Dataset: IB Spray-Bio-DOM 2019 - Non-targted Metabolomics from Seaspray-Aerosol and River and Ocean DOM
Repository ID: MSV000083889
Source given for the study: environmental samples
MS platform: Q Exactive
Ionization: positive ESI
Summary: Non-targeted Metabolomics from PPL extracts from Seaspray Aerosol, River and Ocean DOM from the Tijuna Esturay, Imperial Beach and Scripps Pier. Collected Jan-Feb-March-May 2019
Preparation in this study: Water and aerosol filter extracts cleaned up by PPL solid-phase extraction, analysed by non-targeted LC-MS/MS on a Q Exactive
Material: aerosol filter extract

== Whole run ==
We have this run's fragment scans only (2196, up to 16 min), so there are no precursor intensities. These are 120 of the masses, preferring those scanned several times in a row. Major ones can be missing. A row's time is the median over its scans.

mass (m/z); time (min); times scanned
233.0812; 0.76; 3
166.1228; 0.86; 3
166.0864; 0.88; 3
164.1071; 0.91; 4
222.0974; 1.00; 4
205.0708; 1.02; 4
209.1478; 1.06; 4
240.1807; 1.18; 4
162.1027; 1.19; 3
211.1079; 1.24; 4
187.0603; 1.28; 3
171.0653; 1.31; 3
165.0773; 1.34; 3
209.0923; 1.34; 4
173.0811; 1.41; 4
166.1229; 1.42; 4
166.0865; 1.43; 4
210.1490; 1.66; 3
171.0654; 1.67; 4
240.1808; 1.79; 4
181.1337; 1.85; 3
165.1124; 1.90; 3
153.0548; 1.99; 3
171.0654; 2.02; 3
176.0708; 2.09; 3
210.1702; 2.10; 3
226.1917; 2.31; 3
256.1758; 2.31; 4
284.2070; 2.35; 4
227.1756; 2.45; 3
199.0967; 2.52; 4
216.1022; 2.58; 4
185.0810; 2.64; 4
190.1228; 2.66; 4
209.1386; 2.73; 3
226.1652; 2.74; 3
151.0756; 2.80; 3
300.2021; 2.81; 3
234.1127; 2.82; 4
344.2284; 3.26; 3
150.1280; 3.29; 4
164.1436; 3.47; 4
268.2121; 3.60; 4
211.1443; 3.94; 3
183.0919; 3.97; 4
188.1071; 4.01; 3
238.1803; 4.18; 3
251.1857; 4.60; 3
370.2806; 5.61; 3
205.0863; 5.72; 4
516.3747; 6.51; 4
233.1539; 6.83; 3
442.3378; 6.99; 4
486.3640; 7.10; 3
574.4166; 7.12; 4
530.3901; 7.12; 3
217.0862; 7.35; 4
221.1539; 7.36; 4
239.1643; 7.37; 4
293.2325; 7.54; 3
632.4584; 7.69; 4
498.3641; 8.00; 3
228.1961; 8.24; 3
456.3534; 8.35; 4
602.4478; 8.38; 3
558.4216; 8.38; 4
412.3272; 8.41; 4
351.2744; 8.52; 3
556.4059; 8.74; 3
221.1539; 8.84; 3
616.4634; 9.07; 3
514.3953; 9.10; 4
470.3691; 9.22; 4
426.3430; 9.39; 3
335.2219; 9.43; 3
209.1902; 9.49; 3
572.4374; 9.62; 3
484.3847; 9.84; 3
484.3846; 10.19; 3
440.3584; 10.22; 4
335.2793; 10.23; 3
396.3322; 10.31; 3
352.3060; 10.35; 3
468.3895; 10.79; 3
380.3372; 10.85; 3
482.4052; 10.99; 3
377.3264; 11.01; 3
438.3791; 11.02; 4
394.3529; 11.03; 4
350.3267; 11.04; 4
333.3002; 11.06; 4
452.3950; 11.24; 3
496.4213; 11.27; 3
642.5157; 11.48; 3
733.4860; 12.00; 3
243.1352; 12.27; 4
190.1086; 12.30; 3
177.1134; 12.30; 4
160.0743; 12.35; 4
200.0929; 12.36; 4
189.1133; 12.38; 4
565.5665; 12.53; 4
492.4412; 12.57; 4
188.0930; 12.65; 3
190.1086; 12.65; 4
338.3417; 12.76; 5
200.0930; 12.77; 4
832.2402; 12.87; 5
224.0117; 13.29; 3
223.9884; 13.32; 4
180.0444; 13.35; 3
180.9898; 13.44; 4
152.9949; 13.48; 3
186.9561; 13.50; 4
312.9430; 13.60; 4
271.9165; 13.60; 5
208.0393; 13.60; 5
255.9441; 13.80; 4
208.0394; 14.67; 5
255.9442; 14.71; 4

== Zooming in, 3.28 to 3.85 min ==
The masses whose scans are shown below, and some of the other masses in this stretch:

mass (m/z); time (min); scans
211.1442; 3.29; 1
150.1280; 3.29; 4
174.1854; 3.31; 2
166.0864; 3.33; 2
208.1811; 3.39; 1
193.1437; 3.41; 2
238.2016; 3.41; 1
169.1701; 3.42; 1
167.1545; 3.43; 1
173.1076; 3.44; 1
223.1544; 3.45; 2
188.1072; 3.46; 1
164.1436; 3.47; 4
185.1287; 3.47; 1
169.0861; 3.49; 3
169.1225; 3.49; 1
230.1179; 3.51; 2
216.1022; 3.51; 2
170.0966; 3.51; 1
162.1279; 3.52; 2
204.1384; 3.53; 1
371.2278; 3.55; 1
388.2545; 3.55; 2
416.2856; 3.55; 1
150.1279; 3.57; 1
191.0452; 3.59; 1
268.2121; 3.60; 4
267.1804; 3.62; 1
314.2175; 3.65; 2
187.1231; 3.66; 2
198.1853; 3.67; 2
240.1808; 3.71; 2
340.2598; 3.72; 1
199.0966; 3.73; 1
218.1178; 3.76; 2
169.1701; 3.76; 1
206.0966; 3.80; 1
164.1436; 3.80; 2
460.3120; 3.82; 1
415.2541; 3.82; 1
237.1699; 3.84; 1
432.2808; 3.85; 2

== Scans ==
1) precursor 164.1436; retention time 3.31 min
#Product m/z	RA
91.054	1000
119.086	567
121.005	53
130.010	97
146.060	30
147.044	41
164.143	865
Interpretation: Composition C11H18N+; not identified further. Confidence 1.00. Likely class: Benzene and substituted derivatives.
Assigned peaks:
91.054: C7H7+
119.086: C9H11+
164.143: precursor

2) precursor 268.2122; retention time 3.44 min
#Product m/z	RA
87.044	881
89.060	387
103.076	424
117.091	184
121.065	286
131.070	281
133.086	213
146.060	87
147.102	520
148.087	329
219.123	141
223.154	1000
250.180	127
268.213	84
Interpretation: Ion C12H30NO5+, likely [M+NH4]+ of C12H26O5; structure open. Confidence 0.86. Likely class: Organooxygen compounds.
Ranked candidates for C12H26O5 [M+NH4]+:
3,6,9,12,15-Pentaoxaheptadecane, CCOCCOCCOCCOCCOCC 0.10
other 0.90
Assigned peaks:
87.044: C4H7O2+
89.060: C4H9O2+
103.076: C5H11O2+
117.091: C6H13O2+
121.065: C8H9O+
131.070: C6H11O3+
133.086: C6H13O3+
147.102: C7H15O3+
223.154: C10H23O5+
268.213: precursor

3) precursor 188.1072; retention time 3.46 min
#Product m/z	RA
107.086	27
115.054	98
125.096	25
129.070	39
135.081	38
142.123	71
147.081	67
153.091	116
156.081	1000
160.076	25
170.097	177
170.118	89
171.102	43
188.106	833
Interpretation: Composition C12H14NO+; not identified further. Confidence 0.98.
Assigned peaks:
115.054: C9H7+
147.081: C10H11O+
156.081: C11H10N+
170.097: C12H12N+
188.106: precursor

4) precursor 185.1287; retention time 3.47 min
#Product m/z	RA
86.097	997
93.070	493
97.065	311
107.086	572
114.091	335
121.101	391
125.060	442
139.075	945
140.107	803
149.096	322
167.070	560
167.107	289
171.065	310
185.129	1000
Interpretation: Ion C9H17N2O2+, likely [M+H]+ of C9H16N2O2; structure open. Confidence 0.72.
Assigned peaks:
86.097: C5H12N+
93.070: C7H9+
97.065: C6H9O+
107.086: C8H11+
114.091: C6H12NO+
125.060: C7H9O2+
139.075: C8H11O2+
140.107: C8H14NO+
185.129: precursor

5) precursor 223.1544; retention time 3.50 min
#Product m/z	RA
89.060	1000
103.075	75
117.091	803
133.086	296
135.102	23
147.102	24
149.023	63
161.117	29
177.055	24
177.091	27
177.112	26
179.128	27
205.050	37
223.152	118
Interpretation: [M+H]+ of C10H22O5; best candidate, uncertain: 3,6,9,12-Tetraoxatetradecan-1-ol, CCOCCOCCOCCOCCO. Confidence 0.56. Likely class: Organooxygen compounds.
Ranked candidates for C10H22O5 [M+H]+:
3,6,9,12-Tetraoxatetradecan-1-ol, CCOCCOCCOCCOCCO 0.56
other 0.44
Assigned peaks:
89.060: C4H9O2+
103.075: C5H11O2+
117.091: C6H13O2+
133.086: C6H13O3+
223.152: precursor

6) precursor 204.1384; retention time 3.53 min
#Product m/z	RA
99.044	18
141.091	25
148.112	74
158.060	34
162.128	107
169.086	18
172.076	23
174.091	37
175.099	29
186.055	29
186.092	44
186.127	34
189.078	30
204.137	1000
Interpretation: Mass differences fit H2O to 186.127, C2H2O to 162.128. Fragments with one fitting formula: 162.128 C11H16N+, 148.112 C10H14N+. No formula scored well. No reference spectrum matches.

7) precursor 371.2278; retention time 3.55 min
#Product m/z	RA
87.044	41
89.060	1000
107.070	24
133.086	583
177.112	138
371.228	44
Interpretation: Composition C16H35O9+; not identified further. Confidence 0.99. Likely class: Organooxygen compounds.
Assigned peaks:
87.044: C4H7O2+
89.060: C4H9O2+
133.086: C6H13O3+
177.112: C8H17O4+
371.228: precursor

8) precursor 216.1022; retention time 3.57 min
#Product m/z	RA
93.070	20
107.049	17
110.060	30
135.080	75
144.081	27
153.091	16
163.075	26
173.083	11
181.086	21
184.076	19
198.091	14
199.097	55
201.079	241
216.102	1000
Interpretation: Composition C13H14NO2+; not identified further. Confidence 0.99.
Assigned peaks:
93.070: C7H9+
107.049: C7H7O+
110.060: C6H8NO+
135.080: C9H11O+
144.081: C10H10N+
163.075: C10H11O2+
184.076: C12H10NO+
198.091: C13H12NO+
201.079: C12H11NO2+•
216.102: precursor

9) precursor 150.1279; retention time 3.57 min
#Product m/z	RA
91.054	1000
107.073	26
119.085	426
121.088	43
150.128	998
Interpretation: Composition C10H16N+; not identified further. Confidence 1.00. Likely class: Benzene and substituted derivatives.
Assigned peaks:
91.054: C7H7+
119.085: C9H11+
150.128: precursor

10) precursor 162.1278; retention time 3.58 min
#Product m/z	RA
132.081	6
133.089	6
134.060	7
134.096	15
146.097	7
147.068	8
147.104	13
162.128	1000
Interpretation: Composition C11H16N+; not identified further. Confidence 0.98.
Ranked candidates for C11H15N [M+H]+:
CCc1cncc2c1CCC2C (in silico) 0.10
other 0.90
Assigned peaks:
132.081: C9H10N+
134.096: C9H12N+
146.097: C10H12N+
147.104: C10H13N+•
162.128: precursor

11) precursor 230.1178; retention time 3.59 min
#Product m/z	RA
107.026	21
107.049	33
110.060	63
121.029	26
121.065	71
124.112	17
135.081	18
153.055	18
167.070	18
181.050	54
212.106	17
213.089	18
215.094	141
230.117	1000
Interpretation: Tentative composition C14H16NO2+. Confidence 0.85.
Assigned peaks:
107.049: C7H7O+
110.060: C6H8NO+
121.029: C7H5O2+
121.065: C8H9O+
135.081: C9H11O+
212.106: C14H14NO+
215.094: C13H13NO2+•
230.117: precursor

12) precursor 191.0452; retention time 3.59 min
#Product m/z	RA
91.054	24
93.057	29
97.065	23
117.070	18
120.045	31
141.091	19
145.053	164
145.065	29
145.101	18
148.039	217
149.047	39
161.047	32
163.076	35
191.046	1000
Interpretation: [M+H]+ of C9H6N2O3; best candidate, uncertain: Nitroxoline, O=[N+]([O-])c1ccc(O)c2ncccc12. Confidence 0.58. Likely class: Quinolines and derivatives.
Ranked candidates for C9H6N2O3 [M+H]+:
Nitroxoline, O=[N+]([O-])c1ccc(O)c2ncccc12 0.58
4-nitroquinolin-8-ol, O=[N+]([O-])c1ccnc2c(O)cccc12 0.05
2-ethenyl-4-nitro-1,3-benzoxazole, C=Cc1nc2c([N+](=O)[O-])cccc2o1 0.04
other 0.33
Assigned peaks:
91.054: C7H7+
93.057: C6H7N+•
120.045: C7H6NO+
148.039: C8H6NO2+
149.047: C8H7NO2+•
191.046: precursor

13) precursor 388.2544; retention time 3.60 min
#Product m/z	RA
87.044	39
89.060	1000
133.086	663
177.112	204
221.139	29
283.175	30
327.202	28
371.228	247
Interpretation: [M+NH4]+ of C16H34O9; best candidate, uncertain: Octaethylene glycol, OCCOCCOCCOCCOCCOCCOCCOCCO. Confidence 0.60. Likely class: Organooxygen compounds.
Ranked candidates for C16H34O9 [M+NH4]+:
Octaethylene glycol, OCCOCCOCCOCCOCCOCCOCCOCCO 0.60
other 0.40
Assigned peaks:
89.060: C4H9O2+
133.086: C6H13O3+
177.112: C8H17O4+
371.228: C16H35O9+

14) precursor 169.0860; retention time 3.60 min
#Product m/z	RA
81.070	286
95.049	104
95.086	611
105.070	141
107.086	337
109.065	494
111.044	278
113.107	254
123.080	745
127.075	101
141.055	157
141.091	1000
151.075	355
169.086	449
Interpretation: Composition C9H13O3+; not identified further. Confidence 1.00.
Assigned peaks:
81.070: C6H9+
95.049: C6H7O+
95.086: C7H11+
105.070: C8H9+
107.086: C8H11+
109.065: C7H9O+
111.044: C6H7O2+
123.080: C8H11O+
127.075: C7H11O2+
141.055: C7H9O3+
141.091: C8H13O2+
151.075: C9H11O2+
169.086: precursor

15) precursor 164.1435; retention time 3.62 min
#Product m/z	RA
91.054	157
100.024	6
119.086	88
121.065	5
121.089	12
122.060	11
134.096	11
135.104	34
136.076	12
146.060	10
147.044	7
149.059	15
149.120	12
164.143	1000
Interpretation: Ion C11H18N+, likely [M+H]+ of C11H17N; structure open. Confidence 0.95. Likely class: Benzene and substituted derivatives.
Ranked candidates for C11H17N [M+H]+:
Etilamfetamine, CCNC(C)Cc1ccccc1 0.35
Dimethylamphetamine, CC(Cc1ccccc1)N(C)C 0.07
other 0.58
Assigned peaks:
91.054: C7H7+
119.086: C9H11+
134.096: C9H12N+
135.104: C9H13N+•
164.143: precursor

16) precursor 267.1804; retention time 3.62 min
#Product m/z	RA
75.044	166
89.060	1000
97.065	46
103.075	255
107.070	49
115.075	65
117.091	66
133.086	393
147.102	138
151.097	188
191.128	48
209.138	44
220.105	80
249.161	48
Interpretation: Ion C12H27O6+, likely [M+H]+ of C12H26O6; structure open. Confidence 0.95.
Assigned peaks:
75.044: C3H7O2+
89.060: C4H9O2+
97.065: C6H9O+
103.075: C5H11O2+
107.070: C4H11O3+
115.075: C6H11O2+
117.091: C6H13O2+
133.086: C6H13O3+
147.102: C7H15O3+
151.097: C6H15O4+
191.128: C9H19O4+
209.138: C9H21O5+

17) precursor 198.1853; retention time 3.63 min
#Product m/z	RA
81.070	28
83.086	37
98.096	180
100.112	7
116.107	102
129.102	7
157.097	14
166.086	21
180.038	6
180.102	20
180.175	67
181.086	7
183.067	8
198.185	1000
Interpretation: Ion C12H24NO+, likely [M+H]+ of C12H23NO; structure open. Confidence 0.98. Likely class: Organooxygen compounds.
Ranked candidates for C12H23NO [M+H]+:
2-(cyclohexylamino)cyclohexan-1-ol, OC1CCCCC1NC1CCCCC1 0.45
other 0.55
Assigned peaks:
81.070: C6H9+
83.086: C6H11+
98.096: C6H12N+
116.107: C6H14NO+
180.175: C12H22N+
198.185: precursor

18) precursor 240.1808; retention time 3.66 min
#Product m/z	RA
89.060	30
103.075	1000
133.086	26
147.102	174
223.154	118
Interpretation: Tetraglyme, COCCOCCOCCOCCOC; C10H22O5, [M+NH4]+. No standard was run. Confidence 0.97. Likely class: Organooxygen compounds.
Ranked candidates for C10H22O5 [M+NH4]+:
Tetraglyme, COCCOCCOCCOCCOC 0.97
other 0.03
Assigned peaks:
103.075: C5H11O2+ (*CCOCCOC)
147.102: C7H15O3+ (*CCOCCOCCOC)
223.154: C10H23O5+

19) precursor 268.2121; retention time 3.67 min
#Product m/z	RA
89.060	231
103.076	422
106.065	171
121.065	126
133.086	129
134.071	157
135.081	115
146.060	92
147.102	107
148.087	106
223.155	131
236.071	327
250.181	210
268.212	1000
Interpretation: Composition C12H30NO5+; not identified further. Confidence 0.94. Likely class: Organooxygen compounds. A better scan would help confirm this.
Assigned peaks:
89.060: C4H9O2+
103.076: C5H11O2+
121.065: C8H9O+
133.086: C6H13O3+
135.081: C9H11O+
147.102: C7H15O3+
223.155: C10H23O5+
268.212: precursor

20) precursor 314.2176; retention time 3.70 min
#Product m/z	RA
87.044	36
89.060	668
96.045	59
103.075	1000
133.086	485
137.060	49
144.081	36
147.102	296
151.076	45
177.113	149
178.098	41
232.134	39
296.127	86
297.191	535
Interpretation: Likely hexaethylene glycol monomethyl ether, COCCOCCOCCOCCOCCOCCO (C13H28O7, [M+NH4]+). Confidence 0.79. Likely class: Organooxygen compounds.
Ranked candidates for C13H28O7 [M+NH4]+:
hexaethylene glycol monomethyl ether, COCCOCCOCCOCCOCCOCCO 0.79
other 0.21
Assigned peaks:
89.060: C4H9O2+
103.075: C5H11O2+ (*CCOCCOC)
133.086: C6H13O3+
137.060: C8H9O2+
147.102: C7H15O3+ (*CCOCCOCCOC)
151.076: C9H11O2+
297.191: C13H29O7+

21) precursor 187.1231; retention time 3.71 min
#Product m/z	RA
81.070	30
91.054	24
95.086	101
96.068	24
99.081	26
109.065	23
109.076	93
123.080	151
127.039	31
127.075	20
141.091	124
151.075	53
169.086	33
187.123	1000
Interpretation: Mass differences fit C6H6 to 109.076. Fragments with one fitting formula: 109.076 C6H9N2+, 95.086 C7H11+, 91.054 C7H7+, 81.070 C6H9+. No formula scored well. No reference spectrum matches.

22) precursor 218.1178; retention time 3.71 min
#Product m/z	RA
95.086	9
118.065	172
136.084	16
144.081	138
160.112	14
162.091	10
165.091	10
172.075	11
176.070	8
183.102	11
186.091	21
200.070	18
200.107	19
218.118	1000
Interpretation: Ion C13H16NO2+, likely [M+H]+ of C13H15NO2; structure open. Confidence 0.76.
Assigned peaks:
95.086: C7H11+
118.065: C8H8N+
144.081: C10H10N+
160.112: C11H14N+
162.091: C10H12NO+
165.091: C10H13O2+
172.075: C11H10NO+
176.070: C10H10NO2+
186.091: C12H12NO+
200.107: C13H14NO+
218.118: precursor

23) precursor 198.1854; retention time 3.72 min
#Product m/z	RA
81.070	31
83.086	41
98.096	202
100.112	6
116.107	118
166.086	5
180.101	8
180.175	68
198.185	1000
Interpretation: Ion C12H24NO+, likely [M+H]+ of C12H23NO; structure open. Confidence 0.99. Likely class: Organooxygen compounds.
Ranked candidates for C12H23NO [M+H]+:
2-(cyclohexylamino)cyclohexan-1-ol, OC1CCCCC1NC1CCCCC1 0.45
other 0.55
Assigned peaks:
81.070: C6H9+
83.086: C6H11+
98.096: C6H12N+
116.107: C6H14NO+
180.175: C12H22N+
198.185: precursor

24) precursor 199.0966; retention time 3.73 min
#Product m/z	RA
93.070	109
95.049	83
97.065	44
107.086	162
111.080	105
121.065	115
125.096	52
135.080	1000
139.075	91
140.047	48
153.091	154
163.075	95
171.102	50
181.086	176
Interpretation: Ion C10H15O4+, likely [M+H]+ of C10H14O4; structure open. Confidence 0.75.
Assigned peaks:
93.070: C7H9+
95.049: C6H7O+
97.065: C6H9O+
107.086: C8H11+
111.080: C7H11O+
121.065: C8H9O+
125.096: C8H13O+
135.080: C9H11O+
139.075: C8H11O2+
153.091: C9H13O2+
163.075: C10H11O2+
171.102: C9H15O3+
181.086: C10H13O3+

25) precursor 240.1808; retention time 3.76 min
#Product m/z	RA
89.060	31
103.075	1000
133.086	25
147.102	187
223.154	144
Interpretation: Tetraglyme, COCCOCCOCCOCCOC; C10H22O5, [M+NH4]+. No standard was run. Confidence 0.97. Likely class: Organooxygen compounds.
Ranked candidates for C10H22O5 [M+NH4]+:
Tetraglyme, COCCOCCOCCOCCOC 0.97
other 0.03
Assigned peaks:
103.075: C5H11O2+ (*CCOCCOC)
147.102: C7H15O3+ (*CCOCCOCCOC)
223.154: C10H23O5+

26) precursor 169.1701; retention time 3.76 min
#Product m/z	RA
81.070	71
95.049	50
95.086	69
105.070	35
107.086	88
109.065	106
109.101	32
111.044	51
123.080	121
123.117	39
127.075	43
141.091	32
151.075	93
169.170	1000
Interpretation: Fragments with one fitting formula: 123.117 C9H15+, 109.101 C8H13+, 95.086 C7H11+, 81.070 C6H9+. No formula scored well. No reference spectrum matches.

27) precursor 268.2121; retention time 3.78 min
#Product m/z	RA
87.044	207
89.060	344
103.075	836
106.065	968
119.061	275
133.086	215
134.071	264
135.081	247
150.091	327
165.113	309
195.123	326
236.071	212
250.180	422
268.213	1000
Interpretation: Tentative composition C12H30NO5+. A better scan would help confirm this. Confidence 0.82.
Assigned peaks:
87.044: C4H7O2+
89.060: C4H9O2+
103.075: C5H11O2+
133.086: C6H13O3+
135.081: C9H11O+
165.113: C7H17O4+
195.123: C8H19O5+
268.213: precursor

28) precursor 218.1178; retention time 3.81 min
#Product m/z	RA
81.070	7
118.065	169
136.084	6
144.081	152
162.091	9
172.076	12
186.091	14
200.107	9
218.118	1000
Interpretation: Ion C13H16NO2+, likely [M+H]+ of C13H15NO2; structure open. Confidence 0.78.
Assigned peaks:
81.070: C6H9+
118.065: C8H8N+
144.081: C10H10N+
162.091: C10H12NO+
172.076: C11H10NO+
186.091: C12H12NO+
200.107: C13H14NO+
218.118: precursor

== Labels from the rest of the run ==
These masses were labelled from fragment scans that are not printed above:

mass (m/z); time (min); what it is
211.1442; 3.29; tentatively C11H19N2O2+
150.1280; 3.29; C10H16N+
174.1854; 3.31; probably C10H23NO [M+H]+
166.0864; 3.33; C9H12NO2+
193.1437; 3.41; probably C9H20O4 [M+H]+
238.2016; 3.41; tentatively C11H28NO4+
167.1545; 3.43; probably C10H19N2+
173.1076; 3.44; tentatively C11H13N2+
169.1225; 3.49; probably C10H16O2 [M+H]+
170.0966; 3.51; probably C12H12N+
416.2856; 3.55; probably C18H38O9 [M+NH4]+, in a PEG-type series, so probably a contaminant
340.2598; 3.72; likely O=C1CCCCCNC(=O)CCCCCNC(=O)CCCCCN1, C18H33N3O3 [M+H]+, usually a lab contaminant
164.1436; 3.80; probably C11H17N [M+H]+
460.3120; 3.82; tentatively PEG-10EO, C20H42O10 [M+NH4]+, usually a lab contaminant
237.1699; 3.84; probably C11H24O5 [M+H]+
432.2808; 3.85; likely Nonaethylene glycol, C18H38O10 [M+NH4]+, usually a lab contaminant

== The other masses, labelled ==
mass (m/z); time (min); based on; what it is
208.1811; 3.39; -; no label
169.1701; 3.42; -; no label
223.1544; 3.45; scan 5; tentatively 3,6,9,12-Tetraoxatetradecan-1-ol, C10H22O5 [M+H]+, usually a lab contaminant
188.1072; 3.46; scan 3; C12H14NO+
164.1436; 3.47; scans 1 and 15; probably C11H17N [M+H]+
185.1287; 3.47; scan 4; probably C9H16N2O2 [M+H]+
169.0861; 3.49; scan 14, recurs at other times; C9H13O3+ (perhaps background, or a peak's tail)
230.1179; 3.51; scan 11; tentatively C14H16NO2+
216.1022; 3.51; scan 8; C13H14NO2+
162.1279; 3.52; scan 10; C11H16N+
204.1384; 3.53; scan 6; no label
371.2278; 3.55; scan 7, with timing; probably [M+H]+ of the molecule that gives 388.2545 (tentatively Octaethylene glycol), usually a lab contaminant
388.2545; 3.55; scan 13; tentatively Octaethylene glycol, C16H34O9 [M+NH4]+, usually a lab contaminant
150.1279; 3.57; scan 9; C10H16N+
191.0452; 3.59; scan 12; tentatively Nitroxoline, C9H6N2O3 [M+H]+
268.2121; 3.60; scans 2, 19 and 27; probably C12H26O5 [M+NH4]+
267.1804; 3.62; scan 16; probably C12H26O6 [M+H]+
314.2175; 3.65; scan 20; likely hexaethylene glycol monomethyl ether, C13H28O7 [M+NH4]+, usually a lab contaminant
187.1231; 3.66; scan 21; no label
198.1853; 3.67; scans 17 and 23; probably C12H23NO [M+H]+
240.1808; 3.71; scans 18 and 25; Tetraglyme, C10H22O5 [M+NH4]+, usually a lab contaminant
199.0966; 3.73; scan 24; probably C10H14O4 [M+H]+
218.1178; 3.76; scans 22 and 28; probably C13H15NO2 [M+H]+
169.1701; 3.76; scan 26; no label
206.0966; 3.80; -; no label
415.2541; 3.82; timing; probably [M+H]+ of the molecule that gives 432.2808 (likely Nonaethylene glycol), usually a lab contaminant

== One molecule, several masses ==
- At 3.55 min, 2 masses probably come from one molecule, tentatively Octaethylene glycol (C16H34O9), usually a lab contaminant: 388.2545 [M+NH4]+ and 371.2278 [M+H]+.
- At 3.85 min, 2 masses probably come from one molecule, likely Nonaethylene glycol (C18H38O10), usually a lab contaminant: 432.2808 [M+NH4]+ and 415.2541 [M+H]+.